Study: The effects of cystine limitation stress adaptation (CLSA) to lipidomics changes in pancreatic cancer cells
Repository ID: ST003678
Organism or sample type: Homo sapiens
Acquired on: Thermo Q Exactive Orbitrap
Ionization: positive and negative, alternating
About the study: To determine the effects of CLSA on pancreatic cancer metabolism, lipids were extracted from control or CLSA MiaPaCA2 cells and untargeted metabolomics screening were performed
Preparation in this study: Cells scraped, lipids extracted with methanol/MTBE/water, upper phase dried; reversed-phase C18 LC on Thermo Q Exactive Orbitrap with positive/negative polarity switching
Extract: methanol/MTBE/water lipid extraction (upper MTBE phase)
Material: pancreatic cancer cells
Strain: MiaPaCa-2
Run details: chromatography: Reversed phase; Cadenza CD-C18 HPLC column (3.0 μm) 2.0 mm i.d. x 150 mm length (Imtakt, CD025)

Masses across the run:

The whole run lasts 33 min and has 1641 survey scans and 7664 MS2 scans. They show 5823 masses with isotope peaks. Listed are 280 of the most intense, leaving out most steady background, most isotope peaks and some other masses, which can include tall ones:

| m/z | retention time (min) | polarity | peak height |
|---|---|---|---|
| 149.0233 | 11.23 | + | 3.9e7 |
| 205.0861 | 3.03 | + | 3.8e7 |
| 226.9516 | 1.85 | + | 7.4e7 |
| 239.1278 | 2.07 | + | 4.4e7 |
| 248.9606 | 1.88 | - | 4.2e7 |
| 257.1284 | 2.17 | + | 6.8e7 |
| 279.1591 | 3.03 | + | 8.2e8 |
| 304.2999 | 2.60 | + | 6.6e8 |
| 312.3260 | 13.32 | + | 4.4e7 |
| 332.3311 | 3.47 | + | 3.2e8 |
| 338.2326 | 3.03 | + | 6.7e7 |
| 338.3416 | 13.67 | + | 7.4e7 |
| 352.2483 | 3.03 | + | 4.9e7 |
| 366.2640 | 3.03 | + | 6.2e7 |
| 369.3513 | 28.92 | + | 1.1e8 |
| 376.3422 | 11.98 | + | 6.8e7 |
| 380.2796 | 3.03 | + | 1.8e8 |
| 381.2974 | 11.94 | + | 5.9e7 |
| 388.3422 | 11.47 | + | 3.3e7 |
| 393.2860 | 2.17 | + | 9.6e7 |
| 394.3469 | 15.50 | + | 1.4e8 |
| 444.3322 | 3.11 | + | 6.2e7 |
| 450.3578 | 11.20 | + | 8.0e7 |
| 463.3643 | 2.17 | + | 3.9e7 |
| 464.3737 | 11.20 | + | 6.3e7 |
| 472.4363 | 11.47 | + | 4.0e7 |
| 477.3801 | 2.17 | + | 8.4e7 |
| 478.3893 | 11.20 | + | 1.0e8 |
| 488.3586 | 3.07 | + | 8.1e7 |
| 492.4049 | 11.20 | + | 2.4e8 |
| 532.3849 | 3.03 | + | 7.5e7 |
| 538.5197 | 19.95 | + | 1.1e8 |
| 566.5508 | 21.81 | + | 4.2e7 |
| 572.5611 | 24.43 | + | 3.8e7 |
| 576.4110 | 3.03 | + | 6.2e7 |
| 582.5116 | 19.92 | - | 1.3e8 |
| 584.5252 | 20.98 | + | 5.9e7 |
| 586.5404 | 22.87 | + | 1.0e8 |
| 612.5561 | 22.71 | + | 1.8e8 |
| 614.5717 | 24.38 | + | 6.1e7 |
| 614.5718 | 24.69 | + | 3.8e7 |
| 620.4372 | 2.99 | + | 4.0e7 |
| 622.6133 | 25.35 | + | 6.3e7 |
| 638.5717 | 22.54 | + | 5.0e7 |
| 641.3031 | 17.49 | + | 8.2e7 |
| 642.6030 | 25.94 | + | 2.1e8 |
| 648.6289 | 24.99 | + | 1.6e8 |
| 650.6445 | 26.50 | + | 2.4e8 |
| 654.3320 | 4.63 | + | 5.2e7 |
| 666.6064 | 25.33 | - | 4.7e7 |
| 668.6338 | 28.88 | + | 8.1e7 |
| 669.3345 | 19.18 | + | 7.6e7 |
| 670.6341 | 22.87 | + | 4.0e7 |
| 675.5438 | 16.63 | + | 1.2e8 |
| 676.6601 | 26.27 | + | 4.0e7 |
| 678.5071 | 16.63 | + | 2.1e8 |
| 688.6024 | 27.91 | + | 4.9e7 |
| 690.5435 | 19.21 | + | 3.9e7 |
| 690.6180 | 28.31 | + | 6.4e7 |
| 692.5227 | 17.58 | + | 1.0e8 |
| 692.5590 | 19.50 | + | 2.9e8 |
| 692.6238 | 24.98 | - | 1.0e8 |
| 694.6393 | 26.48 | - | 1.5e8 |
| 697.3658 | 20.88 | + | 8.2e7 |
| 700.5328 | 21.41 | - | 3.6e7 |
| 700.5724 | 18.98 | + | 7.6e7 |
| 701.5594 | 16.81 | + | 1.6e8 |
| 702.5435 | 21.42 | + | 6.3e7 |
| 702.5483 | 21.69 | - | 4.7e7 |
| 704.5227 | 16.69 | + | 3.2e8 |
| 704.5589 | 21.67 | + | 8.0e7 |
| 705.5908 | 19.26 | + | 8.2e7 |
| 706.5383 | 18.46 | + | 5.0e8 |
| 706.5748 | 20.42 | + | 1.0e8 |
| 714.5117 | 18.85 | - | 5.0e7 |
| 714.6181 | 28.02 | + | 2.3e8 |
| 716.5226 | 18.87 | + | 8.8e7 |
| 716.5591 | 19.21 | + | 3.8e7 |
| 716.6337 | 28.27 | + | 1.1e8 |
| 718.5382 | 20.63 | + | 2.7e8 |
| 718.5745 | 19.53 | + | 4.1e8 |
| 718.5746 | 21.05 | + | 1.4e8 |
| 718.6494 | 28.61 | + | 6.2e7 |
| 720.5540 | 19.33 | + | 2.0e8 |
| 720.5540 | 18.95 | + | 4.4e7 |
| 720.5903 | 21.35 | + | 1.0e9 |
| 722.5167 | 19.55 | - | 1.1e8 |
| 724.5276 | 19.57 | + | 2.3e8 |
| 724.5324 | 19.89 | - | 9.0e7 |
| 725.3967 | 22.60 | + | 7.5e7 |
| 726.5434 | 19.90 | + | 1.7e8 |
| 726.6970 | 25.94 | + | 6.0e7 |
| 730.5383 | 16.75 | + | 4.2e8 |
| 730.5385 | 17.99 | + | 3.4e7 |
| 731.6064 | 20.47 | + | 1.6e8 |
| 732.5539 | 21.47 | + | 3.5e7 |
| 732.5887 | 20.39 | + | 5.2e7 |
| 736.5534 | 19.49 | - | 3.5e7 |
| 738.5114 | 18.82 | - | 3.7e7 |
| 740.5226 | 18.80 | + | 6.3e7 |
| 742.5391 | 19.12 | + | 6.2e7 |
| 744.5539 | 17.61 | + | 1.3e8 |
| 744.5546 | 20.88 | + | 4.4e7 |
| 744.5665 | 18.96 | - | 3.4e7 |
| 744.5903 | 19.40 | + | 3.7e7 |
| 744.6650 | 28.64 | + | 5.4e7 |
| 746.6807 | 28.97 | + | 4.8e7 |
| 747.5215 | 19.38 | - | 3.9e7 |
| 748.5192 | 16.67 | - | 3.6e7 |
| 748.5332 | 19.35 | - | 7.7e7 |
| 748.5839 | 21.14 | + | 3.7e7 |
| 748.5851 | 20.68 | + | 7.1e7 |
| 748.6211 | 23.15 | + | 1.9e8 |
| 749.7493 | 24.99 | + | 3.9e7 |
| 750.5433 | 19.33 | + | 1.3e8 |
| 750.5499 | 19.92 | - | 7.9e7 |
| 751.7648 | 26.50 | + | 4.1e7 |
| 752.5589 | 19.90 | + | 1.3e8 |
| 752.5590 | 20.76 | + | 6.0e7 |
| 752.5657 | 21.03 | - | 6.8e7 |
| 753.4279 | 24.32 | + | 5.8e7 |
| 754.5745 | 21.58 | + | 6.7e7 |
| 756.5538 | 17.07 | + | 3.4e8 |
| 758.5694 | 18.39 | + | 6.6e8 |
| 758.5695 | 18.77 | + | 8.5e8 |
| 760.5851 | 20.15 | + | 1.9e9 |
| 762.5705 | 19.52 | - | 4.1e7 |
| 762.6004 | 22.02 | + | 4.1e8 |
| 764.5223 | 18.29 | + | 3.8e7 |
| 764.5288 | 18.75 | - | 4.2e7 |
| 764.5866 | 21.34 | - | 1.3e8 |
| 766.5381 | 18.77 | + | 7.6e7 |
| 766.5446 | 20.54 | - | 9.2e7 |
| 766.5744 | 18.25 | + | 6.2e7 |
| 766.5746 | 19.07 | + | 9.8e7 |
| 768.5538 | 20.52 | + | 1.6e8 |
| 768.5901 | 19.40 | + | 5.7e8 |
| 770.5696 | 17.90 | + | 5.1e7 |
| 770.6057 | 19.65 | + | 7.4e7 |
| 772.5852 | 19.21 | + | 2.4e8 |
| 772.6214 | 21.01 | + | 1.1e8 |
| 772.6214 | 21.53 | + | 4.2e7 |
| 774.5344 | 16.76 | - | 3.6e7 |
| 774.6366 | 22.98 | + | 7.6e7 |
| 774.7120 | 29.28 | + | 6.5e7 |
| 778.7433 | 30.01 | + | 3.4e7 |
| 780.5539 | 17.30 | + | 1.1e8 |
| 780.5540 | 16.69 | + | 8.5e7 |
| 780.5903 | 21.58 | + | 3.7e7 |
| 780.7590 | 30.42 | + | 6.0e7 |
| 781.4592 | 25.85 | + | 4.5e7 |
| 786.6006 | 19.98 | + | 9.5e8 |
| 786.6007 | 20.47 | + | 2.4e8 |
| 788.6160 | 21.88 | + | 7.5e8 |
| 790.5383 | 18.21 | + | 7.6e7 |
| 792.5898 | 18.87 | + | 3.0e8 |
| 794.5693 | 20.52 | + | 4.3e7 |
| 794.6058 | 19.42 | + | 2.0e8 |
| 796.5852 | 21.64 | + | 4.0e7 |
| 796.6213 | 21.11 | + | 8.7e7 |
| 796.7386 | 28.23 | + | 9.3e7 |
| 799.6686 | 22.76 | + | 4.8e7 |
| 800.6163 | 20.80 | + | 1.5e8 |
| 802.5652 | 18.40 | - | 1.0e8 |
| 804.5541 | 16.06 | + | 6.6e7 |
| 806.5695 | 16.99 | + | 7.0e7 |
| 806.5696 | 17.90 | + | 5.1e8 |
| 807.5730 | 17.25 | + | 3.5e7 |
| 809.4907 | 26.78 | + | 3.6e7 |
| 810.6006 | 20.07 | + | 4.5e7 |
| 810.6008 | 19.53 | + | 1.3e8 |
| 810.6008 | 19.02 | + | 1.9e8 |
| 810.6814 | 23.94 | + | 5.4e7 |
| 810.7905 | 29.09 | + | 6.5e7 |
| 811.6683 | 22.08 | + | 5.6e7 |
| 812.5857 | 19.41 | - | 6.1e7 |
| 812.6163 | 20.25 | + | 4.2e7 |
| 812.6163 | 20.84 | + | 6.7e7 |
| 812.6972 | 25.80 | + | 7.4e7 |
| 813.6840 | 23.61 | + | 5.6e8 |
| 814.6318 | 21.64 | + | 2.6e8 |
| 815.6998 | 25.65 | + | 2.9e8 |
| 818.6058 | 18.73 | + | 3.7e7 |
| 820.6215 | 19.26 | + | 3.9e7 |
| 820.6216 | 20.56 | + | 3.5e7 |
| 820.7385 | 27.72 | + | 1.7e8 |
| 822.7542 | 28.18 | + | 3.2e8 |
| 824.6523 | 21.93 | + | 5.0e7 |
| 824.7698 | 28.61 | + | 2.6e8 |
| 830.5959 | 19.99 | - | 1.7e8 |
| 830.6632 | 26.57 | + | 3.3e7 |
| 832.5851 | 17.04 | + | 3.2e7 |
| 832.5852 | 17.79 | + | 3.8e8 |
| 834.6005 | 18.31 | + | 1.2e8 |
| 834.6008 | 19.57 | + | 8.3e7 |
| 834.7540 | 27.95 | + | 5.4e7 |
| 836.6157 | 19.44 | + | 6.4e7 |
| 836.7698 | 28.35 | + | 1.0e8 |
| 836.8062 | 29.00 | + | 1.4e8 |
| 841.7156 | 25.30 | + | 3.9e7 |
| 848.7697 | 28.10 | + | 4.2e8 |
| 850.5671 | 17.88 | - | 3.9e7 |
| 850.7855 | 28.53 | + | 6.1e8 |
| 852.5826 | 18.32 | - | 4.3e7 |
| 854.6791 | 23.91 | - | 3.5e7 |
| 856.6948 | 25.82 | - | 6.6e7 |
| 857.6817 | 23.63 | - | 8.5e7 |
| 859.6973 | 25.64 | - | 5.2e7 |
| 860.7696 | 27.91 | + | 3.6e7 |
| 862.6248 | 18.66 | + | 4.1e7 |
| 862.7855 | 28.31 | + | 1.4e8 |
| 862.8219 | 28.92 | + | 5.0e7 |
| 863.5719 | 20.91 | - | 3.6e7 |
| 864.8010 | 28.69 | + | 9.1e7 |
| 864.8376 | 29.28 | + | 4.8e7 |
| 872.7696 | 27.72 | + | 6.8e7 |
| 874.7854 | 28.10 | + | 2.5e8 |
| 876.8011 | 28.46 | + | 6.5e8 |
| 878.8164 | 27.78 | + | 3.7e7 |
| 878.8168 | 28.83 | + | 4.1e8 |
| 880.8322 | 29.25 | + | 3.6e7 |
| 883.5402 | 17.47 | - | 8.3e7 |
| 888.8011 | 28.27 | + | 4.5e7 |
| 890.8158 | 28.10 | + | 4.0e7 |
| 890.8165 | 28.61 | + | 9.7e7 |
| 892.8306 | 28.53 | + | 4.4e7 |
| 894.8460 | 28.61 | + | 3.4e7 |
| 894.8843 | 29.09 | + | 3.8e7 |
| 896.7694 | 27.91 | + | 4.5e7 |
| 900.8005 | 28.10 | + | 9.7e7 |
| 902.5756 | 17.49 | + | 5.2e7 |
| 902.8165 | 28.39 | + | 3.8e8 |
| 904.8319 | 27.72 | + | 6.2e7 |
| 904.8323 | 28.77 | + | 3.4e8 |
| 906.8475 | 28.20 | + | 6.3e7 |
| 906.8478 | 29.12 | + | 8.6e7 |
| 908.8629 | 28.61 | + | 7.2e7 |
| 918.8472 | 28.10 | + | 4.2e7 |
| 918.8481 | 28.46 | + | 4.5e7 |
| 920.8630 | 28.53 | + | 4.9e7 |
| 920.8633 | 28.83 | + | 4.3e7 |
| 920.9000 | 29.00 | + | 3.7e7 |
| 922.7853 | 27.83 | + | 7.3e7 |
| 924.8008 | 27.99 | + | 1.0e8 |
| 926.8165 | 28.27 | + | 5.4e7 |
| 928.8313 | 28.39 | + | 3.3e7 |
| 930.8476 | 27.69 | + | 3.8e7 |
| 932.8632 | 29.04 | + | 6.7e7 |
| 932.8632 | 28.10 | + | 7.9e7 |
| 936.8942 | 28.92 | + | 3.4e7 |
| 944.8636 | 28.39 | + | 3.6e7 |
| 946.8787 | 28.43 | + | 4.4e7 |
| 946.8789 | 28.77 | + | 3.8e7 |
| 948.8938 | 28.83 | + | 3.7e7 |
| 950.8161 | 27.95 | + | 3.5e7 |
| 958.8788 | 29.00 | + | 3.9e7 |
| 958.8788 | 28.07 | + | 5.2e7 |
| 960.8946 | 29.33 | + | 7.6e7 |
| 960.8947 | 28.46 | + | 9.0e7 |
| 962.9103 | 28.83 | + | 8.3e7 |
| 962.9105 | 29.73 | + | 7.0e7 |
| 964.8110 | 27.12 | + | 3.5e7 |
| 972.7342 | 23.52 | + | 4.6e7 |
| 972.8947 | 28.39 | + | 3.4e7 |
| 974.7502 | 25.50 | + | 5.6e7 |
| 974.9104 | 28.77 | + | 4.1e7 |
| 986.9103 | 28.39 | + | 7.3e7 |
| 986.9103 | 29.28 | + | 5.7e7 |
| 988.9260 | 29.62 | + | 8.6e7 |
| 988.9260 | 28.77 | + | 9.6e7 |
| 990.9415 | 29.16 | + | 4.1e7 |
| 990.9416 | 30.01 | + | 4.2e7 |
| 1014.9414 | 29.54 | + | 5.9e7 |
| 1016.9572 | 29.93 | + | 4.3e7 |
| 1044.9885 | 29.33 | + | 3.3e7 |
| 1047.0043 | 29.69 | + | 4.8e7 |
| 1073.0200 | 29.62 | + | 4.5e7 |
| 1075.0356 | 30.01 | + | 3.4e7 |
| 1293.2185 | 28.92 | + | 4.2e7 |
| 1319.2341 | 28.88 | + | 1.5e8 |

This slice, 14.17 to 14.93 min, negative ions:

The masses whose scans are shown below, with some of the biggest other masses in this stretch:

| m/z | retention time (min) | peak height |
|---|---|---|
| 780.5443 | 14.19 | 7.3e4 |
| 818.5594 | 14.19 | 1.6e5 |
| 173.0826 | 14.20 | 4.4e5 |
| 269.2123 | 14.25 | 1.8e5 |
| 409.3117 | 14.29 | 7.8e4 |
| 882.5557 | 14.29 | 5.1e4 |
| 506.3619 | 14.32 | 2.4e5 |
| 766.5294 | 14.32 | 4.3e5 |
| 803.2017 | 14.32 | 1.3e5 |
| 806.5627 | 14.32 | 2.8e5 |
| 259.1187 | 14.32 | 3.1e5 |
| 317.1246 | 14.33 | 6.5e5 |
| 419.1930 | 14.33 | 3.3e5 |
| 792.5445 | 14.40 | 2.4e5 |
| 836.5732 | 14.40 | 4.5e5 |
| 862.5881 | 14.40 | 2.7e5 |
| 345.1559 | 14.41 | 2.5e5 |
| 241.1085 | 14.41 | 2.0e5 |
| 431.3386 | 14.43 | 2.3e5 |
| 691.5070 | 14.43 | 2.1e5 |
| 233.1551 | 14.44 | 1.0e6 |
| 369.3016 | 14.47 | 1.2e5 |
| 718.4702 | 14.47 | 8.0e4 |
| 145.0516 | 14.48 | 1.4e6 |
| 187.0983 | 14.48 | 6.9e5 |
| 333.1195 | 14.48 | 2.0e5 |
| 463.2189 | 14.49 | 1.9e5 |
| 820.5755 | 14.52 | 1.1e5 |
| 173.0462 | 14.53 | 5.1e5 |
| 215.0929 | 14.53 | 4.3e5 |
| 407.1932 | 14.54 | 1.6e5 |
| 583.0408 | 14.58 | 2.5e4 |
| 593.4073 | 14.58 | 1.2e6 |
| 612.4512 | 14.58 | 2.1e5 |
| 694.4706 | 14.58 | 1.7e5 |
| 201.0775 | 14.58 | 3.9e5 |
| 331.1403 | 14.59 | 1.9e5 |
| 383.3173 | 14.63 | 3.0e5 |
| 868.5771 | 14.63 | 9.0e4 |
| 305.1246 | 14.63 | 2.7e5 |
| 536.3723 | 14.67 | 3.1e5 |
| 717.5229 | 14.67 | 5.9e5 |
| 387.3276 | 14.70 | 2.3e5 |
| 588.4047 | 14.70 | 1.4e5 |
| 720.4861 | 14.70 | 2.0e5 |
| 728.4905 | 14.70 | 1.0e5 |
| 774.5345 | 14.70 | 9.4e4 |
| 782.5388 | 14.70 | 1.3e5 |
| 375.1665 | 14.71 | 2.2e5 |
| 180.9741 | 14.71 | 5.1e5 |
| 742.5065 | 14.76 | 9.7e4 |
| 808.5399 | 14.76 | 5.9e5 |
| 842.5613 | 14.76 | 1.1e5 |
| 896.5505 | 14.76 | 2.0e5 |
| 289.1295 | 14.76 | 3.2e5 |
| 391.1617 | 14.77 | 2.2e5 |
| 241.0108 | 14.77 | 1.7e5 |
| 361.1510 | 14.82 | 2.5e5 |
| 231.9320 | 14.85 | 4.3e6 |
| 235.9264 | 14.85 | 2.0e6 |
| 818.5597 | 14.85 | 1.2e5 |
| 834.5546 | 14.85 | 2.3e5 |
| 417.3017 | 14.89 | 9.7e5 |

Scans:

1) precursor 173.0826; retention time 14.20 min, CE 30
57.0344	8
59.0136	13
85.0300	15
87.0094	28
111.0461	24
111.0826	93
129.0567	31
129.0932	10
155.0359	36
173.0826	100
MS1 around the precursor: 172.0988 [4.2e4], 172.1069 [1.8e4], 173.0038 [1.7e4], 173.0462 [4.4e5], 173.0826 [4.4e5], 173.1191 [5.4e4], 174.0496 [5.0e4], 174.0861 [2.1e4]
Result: Likely formula C8H14O4 ([M-H]-, ion C8H13O4-).
Fragment ions:
57.0344: C3H5O- loss of C5H8O3
59.0136: C2H3O2- loss of C6H10O2
85.0300: C4H5O2- loss of C4H8O2
87.0094: C3H3O3- loss of C5H10O
111.0461: C6H7O2- loss of C2H6O2
111.0826: C7H11O- loss of CH2O3
129.0567: C6H9O3- loss of C2H4O
173.0826: precursor

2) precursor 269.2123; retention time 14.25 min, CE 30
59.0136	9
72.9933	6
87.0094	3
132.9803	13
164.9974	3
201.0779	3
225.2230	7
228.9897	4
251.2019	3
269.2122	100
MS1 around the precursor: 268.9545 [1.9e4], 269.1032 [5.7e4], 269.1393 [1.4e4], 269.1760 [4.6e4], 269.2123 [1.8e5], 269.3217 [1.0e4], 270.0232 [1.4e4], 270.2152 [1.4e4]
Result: Best ion formula, uncertain: C16H29O3-.
Fragment ions:
59.0136: C2H3O2-
72.9933: C2HO3- loss of C14H28
87.0094: C3H3O3- loss of C13H26
225.2230: C15H29O- loss of CO2
251.2019: C16H27O2- loss of H2O
269.2122: precursor

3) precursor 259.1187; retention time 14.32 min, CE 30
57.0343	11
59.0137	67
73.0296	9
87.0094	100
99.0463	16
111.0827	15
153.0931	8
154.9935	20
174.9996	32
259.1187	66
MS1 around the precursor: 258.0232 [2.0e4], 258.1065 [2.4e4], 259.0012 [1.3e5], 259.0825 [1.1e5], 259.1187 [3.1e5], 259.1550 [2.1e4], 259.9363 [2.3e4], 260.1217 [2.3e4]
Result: Best ion formula, uncertain: C12H19O6-.
Fragment ions:
57.0343: C3H5O-
59.0137: C2H3O2-
73.0296: C3H5O2- loss of C9H14O4
87.0094: C3H3O3- loss of C9H16O3
153.0931: C9H13O2- loss of C3H6O4
259.1187: precursor

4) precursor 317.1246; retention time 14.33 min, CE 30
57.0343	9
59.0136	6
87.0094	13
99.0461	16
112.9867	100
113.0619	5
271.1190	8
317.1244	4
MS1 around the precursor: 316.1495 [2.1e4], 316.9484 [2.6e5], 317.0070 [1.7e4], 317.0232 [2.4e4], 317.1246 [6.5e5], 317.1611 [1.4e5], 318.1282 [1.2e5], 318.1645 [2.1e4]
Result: Best ion formula, uncertain: C14H21O8-. This spectrum alone may not be enough to confirm it.

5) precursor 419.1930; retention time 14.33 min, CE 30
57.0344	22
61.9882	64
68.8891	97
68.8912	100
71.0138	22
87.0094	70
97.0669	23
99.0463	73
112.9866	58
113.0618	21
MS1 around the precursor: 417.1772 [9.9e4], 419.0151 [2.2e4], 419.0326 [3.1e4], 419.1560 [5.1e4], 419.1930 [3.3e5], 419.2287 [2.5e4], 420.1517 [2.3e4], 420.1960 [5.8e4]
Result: Best ion formula, uncertain: C19H31O10-. This spectrum alone may not be enough to confirm it. Much of the strong signal is not assigned to this ion.

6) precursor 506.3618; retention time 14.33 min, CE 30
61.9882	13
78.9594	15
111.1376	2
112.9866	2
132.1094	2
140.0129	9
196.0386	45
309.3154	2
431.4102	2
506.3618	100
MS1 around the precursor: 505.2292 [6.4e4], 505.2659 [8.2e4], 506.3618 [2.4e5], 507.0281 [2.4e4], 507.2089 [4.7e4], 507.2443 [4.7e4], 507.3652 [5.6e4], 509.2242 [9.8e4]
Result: Ion formula C26H53NO6P-; adduct and structure open.
Fragment ions:
78.9594: O3P-
140.0129: C2H7NO4P-
196.0386: C5H11NO5P-
309.3154: C21H41O- loss of C5H12NO5P
506.3618: precursor

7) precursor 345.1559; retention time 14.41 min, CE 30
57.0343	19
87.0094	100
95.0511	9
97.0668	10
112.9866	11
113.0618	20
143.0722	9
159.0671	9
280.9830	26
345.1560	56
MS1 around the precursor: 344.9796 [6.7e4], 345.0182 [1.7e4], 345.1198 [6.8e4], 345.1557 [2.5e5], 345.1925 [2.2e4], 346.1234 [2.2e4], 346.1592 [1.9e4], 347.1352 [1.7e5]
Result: Best ion formula, uncertain: C16H25O8-. This spectrum alone may not be enough to confirm it.
Fragment ions:
57.0343: C3H5O-
87.0094: C3H3O3-
95.0511: C6H7O-
97.0668: C6H9O-
113.0618: C6H9O2-
143.0722: C7H11O3-
159.0671: C7H11O4- loss of C9H14O4
345.1560: precursor

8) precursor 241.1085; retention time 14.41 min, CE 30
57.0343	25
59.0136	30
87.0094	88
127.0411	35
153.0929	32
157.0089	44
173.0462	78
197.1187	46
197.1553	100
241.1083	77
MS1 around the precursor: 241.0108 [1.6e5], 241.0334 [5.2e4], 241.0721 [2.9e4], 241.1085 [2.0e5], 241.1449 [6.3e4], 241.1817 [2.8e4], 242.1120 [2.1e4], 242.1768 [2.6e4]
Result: Best ion formula, uncertain: C12H17O5-. Another ion of the same compound would help confirm this. The spectrum may be mixed.
Fragment ions:
57.0343: C3H5O- loss of C9H12O4
59.0136: C2H3O2- loss of C10H14O3
87.0094: C3H3O3- loss of C9H14O2
127.0411: C6H7O3- loss of C6H10O2
153.0929: C9H13O2- loss of C3H4O3
173.0462: C7H9O5- loss of C5H8
197.1187: C11H17O3- loss of CO2
241.1083: precursor

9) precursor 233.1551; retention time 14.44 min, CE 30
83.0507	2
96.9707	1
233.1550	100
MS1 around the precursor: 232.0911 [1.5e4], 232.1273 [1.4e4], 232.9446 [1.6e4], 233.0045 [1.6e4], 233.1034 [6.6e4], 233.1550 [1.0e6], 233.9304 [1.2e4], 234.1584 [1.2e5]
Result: Best ion formula, uncertain: C15H21O2-.
Fragment ions:
83.0507: C5H7O- loss of C10H14O
233.1550: precursor

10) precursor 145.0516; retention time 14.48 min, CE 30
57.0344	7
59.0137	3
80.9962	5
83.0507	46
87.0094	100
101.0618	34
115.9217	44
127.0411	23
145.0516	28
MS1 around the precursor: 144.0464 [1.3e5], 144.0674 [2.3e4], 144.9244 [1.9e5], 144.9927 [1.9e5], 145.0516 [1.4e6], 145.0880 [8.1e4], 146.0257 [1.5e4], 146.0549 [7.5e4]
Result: Best ion formula, uncertain: C6H9O4-.
Fragment ions:
57.0344: C3H5O- loss of C3H4O3
83.0507: C5H7O- loss of CH2O3
87.0094: C3H3O3- loss of C3H6O
101.0618: C5H9O2- loss of CO2
127.0411: C6H7O3- loss of H2O
145.0516: precursor

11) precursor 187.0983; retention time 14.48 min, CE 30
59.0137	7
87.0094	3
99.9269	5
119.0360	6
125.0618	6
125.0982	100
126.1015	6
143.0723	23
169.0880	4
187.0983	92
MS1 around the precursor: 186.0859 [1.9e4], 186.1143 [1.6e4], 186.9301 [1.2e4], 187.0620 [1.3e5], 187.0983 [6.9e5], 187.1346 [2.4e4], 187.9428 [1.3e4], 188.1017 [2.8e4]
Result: Best ion formula, uncertain: C9H15O4-. This spectrum alone may not be enough to confirm it.
Fragment ions:
59.0137: C2H3O2- loss of C7H12O2
119.0360: C4H7O4- loss of C5H8
125.0618: C7H9O2- loss of C2H6O2
125.0982: C8H13O- loss of CH2O3
143.0723: C7H11O3- loss of C2H4O
169.0880: C9H13O3- loss of H2O
187.0983: precursor

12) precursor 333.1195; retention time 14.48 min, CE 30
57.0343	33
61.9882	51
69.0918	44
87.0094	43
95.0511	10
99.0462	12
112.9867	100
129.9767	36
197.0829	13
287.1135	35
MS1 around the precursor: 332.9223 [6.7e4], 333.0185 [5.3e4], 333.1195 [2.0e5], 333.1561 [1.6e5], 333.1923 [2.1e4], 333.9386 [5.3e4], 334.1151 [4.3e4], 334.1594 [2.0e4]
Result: Best ion formula, uncertain: C14H21O9-. Another ion of the same compound would help confirm this. The spectrum may be mixed.

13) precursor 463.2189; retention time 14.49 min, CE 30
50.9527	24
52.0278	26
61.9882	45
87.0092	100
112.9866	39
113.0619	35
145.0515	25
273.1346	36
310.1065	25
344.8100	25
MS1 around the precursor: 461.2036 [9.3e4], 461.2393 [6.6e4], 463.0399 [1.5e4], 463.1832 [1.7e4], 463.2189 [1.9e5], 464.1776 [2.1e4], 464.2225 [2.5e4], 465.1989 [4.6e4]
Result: Best ion formula, uncertain: C21H35O11-. Much of the strong signal is not assigned to this ion.

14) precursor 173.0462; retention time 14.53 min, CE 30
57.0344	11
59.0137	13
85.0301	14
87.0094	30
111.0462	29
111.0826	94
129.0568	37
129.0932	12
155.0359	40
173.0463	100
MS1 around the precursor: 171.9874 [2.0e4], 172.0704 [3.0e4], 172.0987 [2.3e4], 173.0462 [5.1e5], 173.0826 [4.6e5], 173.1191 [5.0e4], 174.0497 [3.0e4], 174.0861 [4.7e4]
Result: Ion formula C7H9O5-; adduct and structure open.
Fragment ions:
57.0344: C3H5O- loss of C4H4O4
59.0137: C2H3O2- loss of C5H6O3
85.0301: C4H5O2- loss of C3H4O3
87.0094: C3H3O3- loss of C4H6O2
111.0462: C6H7O2- loss of CH2O3
129.0568: C6H9O3- loss of CO2
155.0359: C7H7O4- loss of H2O
173.0463: precursor

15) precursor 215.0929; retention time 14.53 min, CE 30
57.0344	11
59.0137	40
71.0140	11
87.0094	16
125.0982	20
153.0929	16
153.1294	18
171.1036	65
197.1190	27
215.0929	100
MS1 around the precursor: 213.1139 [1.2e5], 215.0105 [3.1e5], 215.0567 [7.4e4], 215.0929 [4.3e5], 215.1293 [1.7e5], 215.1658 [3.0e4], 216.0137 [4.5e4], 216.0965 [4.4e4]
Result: Best ion formula, uncertain: C10H15O5-. The spectrum may be mixed.
Fragment ions:
57.0344: C3H5O- loss of C7H10O4
59.0137: C2H3O2- loss of C8H12O3
71.0140: C3H3O2- loss of C7H12O3
87.0094: C3H3O3- loss of C7H12O2
125.0982: C8H13O- loss of C2H2O4
153.0929: C9H13O2- loss of CH2O3
171.1036: C9H15O3- loss of CO2
215.0929: precursor

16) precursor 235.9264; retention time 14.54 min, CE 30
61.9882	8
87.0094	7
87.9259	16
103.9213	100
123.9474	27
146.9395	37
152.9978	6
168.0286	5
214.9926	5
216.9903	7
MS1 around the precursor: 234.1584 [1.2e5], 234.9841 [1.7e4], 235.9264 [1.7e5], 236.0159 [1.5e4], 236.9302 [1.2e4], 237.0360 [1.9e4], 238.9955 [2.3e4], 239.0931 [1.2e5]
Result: Reads as inorganic or metal-containing ion.

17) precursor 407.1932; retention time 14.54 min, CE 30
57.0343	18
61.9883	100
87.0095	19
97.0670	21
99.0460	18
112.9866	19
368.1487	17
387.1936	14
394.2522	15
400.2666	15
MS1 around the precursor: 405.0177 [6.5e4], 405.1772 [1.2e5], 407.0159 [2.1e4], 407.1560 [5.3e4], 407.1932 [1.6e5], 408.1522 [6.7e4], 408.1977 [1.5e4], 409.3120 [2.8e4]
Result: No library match. Ranked ion formulas (unconfirmed): C19H27N4O6- 0.30. Low-mass fragments fit 99.0460 C5H7O2-, 87.0095 C3H3O3-, 57.0343 C3H5O-.

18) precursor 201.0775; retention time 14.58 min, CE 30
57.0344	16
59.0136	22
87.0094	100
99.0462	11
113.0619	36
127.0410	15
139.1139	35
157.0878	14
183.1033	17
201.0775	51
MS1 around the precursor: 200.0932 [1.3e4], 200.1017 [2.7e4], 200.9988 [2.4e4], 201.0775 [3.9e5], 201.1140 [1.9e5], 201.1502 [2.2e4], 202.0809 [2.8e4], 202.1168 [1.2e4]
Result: Best ion formula, uncertain: C9H13O5-.
Fragment ions:
57.0344: C3H5O- loss of C6H8O4
59.0136: C2H3O2- loss of C7H10O3
87.0094: C3H3O3- loss of C6H10O2
99.0462: C5H7O2- loss of C4H6O3
113.0619: C6H9O2- loss of C3H4O3
127.0410: C6H7O3- loss of C3H6O2
157.0878: C8H13O3- loss of CO2
201.0775: precursor

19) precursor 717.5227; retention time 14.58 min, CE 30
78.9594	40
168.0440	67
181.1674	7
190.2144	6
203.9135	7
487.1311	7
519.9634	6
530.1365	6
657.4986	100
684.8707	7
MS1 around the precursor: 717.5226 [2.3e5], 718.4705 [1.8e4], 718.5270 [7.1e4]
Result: SM 32:2;O2, C37H73N2O6P, [M+HCOO]-; sphingomyelin by its class-specific fragments.
Fragment ions:
78.9594: O3P-
168.0440: C4H11NO4P-
657.4986: C36H70N2O6P- loss of C2H4O2

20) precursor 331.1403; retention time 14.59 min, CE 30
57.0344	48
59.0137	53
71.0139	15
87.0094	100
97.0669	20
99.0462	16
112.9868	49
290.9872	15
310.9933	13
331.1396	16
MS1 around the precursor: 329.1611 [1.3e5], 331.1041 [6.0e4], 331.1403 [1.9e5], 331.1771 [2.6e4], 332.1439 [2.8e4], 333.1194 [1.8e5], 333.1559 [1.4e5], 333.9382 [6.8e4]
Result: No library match. No formula scored well. Low-mass fragments fit 87.0094 C3H3O3-, 71.0139 C3H3O2-, 59.0137 C2H3O2-, 57.0344 C3H5O-.

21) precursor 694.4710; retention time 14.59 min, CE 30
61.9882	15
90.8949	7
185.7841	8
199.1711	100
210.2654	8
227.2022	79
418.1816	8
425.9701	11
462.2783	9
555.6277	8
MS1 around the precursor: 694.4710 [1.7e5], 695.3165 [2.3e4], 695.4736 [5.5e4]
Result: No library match. Ranked ion formulas (unconfirmed): C42H64NO7- 0.24.

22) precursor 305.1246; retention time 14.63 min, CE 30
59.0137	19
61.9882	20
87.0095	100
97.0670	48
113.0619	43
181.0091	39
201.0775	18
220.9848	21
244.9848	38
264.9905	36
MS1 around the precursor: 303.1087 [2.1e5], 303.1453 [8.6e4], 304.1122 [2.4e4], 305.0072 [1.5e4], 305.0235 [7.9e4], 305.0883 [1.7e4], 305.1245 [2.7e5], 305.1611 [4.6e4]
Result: Best ion formula, uncertain: C13H21O8-. Another ion of the same compound would help confirm this.

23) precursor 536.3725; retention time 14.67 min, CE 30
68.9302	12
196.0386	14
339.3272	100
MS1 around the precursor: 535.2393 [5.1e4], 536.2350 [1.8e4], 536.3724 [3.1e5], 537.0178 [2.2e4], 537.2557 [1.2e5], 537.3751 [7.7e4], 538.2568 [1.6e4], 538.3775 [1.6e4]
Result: [M-H]- of LPE 22:0, C27H56NO7P (rule-based lipid annotation).
Fragment ions:
196.0386: C5H11NO5P-
339.3272: C22H43O2- loss of C5H12NO5P

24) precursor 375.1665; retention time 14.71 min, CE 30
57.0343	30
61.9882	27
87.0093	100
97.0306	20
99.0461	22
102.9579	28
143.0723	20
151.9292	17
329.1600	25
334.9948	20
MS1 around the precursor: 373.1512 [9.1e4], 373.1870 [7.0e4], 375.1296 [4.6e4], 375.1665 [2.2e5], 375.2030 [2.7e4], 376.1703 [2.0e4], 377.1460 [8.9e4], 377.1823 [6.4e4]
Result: Best ion formula, uncertain: C17H27O9-. Another ion of the same compound would help confirm this. Much of the strong signal is not assigned to this ion.

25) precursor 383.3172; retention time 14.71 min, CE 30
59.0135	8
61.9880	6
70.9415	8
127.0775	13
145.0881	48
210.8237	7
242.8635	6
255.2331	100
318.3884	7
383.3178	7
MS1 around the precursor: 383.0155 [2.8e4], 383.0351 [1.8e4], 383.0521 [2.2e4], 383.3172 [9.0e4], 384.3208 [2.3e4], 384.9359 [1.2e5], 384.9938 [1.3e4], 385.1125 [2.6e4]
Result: Best ion formula, uncertain: C23H43O4-. Another ion of the same compound would help confirm this.
Fragment ions:
59.0135: C2H3O2-
127.0775: C7H11O2-
145.0881: C7H13O3-
255.2331: C16H31O2- loss of C7H12O2
383.3178: precursor

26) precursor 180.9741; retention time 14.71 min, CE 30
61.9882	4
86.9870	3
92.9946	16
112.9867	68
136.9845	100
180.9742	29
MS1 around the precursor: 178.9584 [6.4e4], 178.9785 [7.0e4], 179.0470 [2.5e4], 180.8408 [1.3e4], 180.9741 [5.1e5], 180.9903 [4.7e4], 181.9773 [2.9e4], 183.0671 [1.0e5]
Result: Reads as inorganic or metal-containing ion.

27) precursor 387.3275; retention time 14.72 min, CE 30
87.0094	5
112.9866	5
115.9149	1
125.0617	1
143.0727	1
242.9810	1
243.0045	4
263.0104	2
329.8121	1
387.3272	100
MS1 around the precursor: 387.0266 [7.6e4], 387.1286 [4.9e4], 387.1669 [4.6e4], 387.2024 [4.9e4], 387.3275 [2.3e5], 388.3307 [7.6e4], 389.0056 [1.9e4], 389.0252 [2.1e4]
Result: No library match. No formula scored well. Low-mass fragments fit 125.0617 C7H9O2-, 87.0094 C3H3O3-. The spectrum may be mixed.

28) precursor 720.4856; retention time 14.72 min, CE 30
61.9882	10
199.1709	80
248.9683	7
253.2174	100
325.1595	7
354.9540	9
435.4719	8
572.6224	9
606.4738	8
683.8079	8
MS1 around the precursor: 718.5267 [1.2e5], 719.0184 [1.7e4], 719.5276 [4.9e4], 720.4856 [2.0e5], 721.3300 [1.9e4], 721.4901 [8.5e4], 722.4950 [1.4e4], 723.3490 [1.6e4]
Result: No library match. Ranked ion formulas (unconfirmed): C44H66NO7- 0.68; C37H71NO10P- 0.12. Assuming C44H66NO7-: fragments: 325.1595 C24H21O-, 253.2174 C16H29O2-, 199.1709 C12H23O2-.

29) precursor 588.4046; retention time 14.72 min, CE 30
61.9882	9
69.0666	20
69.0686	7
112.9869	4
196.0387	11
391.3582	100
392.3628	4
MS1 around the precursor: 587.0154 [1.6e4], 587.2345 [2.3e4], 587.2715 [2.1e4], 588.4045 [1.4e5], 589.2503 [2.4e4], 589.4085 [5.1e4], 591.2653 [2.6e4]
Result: Probably LPE 26:2, C31H60NO7P, as [M-H]-.
Fragment ions:
196.0387: C5H11NO5P-
391.3582: C26H47O2- loss of C5H12NO5P

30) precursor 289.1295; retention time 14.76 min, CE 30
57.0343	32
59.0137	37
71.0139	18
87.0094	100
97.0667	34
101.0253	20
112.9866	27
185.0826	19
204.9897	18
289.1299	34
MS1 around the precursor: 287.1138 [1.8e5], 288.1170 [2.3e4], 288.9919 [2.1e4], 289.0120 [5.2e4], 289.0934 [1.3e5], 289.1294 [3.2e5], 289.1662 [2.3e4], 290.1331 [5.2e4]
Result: Best ion formula, uncertain: C13H21O7-.
Fragment ions:
57.0343: C3H5O-
59.0137: C2H3O2-
71.0139: C3H3O2-
87.0094: C3H3O3-
97.0667: C6H9O- loss of C7H12O6
101.0253: C4H5O3- loss of C9H16O4
185.0826: C9H13O4- loss of C4H8O3
289.1299: precursor

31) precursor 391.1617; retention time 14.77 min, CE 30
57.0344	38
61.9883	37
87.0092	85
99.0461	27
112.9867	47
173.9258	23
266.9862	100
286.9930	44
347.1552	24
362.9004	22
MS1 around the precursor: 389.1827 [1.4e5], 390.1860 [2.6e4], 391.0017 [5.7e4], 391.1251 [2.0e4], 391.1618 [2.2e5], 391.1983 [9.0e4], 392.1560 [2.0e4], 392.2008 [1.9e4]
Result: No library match. No formula scored well. Low-mass fragments fit 87.0092 C3H3O3-, 57.0344 C3H5O-.

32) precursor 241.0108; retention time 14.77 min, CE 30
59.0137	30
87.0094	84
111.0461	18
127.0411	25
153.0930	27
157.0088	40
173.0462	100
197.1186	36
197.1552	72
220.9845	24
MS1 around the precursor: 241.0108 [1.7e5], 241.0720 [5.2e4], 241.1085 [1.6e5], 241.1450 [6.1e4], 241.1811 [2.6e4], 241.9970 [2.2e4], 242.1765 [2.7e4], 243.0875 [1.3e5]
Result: Best ion formula, uncertain: C6H4F7O2-. This spectrum alone may not be enough to confirm it. Much of the strong signal is not assigned to this ion. The spectrum may be mixed.

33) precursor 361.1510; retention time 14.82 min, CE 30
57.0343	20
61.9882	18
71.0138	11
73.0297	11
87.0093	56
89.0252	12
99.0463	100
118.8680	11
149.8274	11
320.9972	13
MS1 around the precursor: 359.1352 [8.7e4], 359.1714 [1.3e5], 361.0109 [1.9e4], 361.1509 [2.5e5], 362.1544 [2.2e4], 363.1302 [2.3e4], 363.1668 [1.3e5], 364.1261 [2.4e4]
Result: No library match. No formula scored well. Low-mass fragments fit 89.0252 C3H5O3-, 87.0093 C3H3O3-, 73.0297 C3H5O2-, 71.0138 C3H3O2-, 57.0343 C3H5O-.

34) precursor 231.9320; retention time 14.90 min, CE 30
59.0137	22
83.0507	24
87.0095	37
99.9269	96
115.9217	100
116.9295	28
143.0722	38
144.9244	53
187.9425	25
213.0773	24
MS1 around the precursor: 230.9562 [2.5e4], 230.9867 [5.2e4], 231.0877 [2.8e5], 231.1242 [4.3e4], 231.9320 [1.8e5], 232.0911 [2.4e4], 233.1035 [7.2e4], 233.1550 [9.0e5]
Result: Reads as inorganic or metal-containing ion.

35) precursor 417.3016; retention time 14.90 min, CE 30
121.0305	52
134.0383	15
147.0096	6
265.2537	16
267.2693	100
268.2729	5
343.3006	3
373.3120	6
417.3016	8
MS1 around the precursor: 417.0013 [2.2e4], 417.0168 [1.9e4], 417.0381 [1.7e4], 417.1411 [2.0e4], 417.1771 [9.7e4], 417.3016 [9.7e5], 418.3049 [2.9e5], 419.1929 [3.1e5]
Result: [M-H]- of C26H42O4; a weak lead is 2-octadecoxycarbonylbenzoic acid, CCCCCCCCCCCCCCCCCCOC(=O)c1ccccc1C(=O)O or something close to it.
Fragment ions:
121.0305: C7H5O2-
134.0383: C8H6O2-•
265.2537: C18H33O- loss of C8H8O3
267.2693: C18H35O- loss of C8H6O3
373.3120: C25H41O2- loss of CO2
417.3016: precursor
Structure candidates for C26H42O4 [M-H]-, most likely first:
2-octadecoxycarbonylbenzoic acid, CCCCCCCCCCCCCCCCCCOC(=O)c1ccccc1C(=O)O, p=0.32
2-(16-methylheptadecoxycarbonyl)benzoic acid, CC(C)CCCCCCCCCCCCCCCOC(=O)c1ccccc1C(=O)O, p=0.16
other, p=0.52

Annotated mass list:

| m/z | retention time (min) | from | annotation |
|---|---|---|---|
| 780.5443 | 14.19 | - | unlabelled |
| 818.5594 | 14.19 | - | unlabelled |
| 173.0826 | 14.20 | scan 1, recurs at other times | probably C8H14O4 [M-H]- (perhaps background, or a peak's tail) |
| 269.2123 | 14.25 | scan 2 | tentatively C16H29O3- |
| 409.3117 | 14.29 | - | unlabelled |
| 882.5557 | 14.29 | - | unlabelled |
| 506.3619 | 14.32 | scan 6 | C26H53NO6P- |
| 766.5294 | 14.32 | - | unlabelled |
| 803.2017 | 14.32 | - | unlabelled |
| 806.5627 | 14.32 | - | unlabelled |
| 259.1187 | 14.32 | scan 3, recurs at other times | tentatively C12H19O6- (perhaps background, or a peak's tail) |
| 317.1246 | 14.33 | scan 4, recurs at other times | tentatively C14H21O8- (perhaps background, or a peak's tail) |
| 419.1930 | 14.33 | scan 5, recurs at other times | tentatively C19H31O10- (the spectrum may be mixed) (perhaps background, or a peak's tail) |
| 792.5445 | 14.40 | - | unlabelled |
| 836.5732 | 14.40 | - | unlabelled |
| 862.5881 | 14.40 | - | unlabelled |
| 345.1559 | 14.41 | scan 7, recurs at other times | tentatively C16H25O8- (perhaps background, or a peak's tail) |
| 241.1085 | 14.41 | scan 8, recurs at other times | tentatively C12H17O5- (the spectrum may be mixed) (perhaps background, or a peak's tail) |
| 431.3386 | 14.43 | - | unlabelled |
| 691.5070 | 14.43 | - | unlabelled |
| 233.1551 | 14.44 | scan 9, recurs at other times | tentatively C15H21O2- (perhaps background, or a peak's tail) |
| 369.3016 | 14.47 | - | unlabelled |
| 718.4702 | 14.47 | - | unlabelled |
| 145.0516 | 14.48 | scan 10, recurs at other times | tentatively C6H9O4- (perhaps background, or a peak's tail) |
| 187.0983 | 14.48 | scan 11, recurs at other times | tentatively C9H15O4- (perhaps background, or a peak's tail) |
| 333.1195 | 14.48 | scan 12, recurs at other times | tentatively C14H21O9- (the spectrum may be mixed) (perhaps background, or a peak's tail) |
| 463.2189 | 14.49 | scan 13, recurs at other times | tentatively C21H35O11- (the spectrum may be mixed) (perhaps background, or a peak's tail) |
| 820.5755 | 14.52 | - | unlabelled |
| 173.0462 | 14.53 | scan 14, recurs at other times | C7H9O5- (perhaps background, or a peak's tail) |
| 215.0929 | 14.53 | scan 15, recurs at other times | tentatively C10H15O5- (the spectrum may be mixed) (perhaps background, or a peak's tail) |
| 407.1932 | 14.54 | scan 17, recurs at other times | unlabelled (perhaps background, or a peak's tail) |
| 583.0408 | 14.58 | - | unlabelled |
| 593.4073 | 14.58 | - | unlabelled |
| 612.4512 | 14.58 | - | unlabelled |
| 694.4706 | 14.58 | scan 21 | unlabelled |
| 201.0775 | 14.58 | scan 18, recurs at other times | tentatively C9H13O5- (perhaps background, or a peak's tail) |
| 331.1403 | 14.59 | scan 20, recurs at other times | unlabelled (perhaps background, or a peak's tail) |
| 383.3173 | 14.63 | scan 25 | tentatively C23H43O4- |
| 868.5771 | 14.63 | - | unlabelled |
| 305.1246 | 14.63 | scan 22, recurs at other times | tentatively C13H21O8- (perhaps background, or a peak's tail) |
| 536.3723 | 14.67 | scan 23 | LPE 22:0, C27H56NO7P [M-H]- |
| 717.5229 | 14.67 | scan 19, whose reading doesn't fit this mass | unlabelled |
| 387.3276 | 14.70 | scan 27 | unlabelled |
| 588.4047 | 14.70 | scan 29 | likely LPE 26:2, C31H60NO7P [M-H]- |
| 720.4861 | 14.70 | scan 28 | unlabelled |
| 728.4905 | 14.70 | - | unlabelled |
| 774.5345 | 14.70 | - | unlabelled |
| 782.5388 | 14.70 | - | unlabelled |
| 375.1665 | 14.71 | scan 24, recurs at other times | tentatively C17H27O9- (the spectrum may be mixed) (perhaps background, or a peak's tail) |
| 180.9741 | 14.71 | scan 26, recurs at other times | probably an inorganic or metal-containing ion (perhaps background, or a peak's tail) |
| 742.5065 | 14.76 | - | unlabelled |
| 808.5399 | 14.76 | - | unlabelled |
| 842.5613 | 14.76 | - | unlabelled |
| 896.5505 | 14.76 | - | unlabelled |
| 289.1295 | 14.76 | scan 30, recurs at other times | tentatively C13H21O7- (perhaps background, or a peak's tail) |
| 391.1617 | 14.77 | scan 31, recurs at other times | unlabelled (perhaps background, or a peak's tail) |
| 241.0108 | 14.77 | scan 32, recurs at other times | tentatively C6H4F7O2- (the spectrum may be mixed) (perhaps background, or a peak's tail) |
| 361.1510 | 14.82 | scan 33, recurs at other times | unlabelled (perhaps background, or a peak's tail) |
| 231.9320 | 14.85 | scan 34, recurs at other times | probably an inorganic or metal-containing ion (perhaps background, or a peak's tail) |
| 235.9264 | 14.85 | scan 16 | probably an inorganic or metal-containing ion |
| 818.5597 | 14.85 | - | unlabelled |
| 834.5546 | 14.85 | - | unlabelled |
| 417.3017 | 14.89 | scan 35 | tentatively 2-octadecoxycarbonylbenzoic acid or an isomer, C26H42O4 [M-H]-, usually a lab contaminant |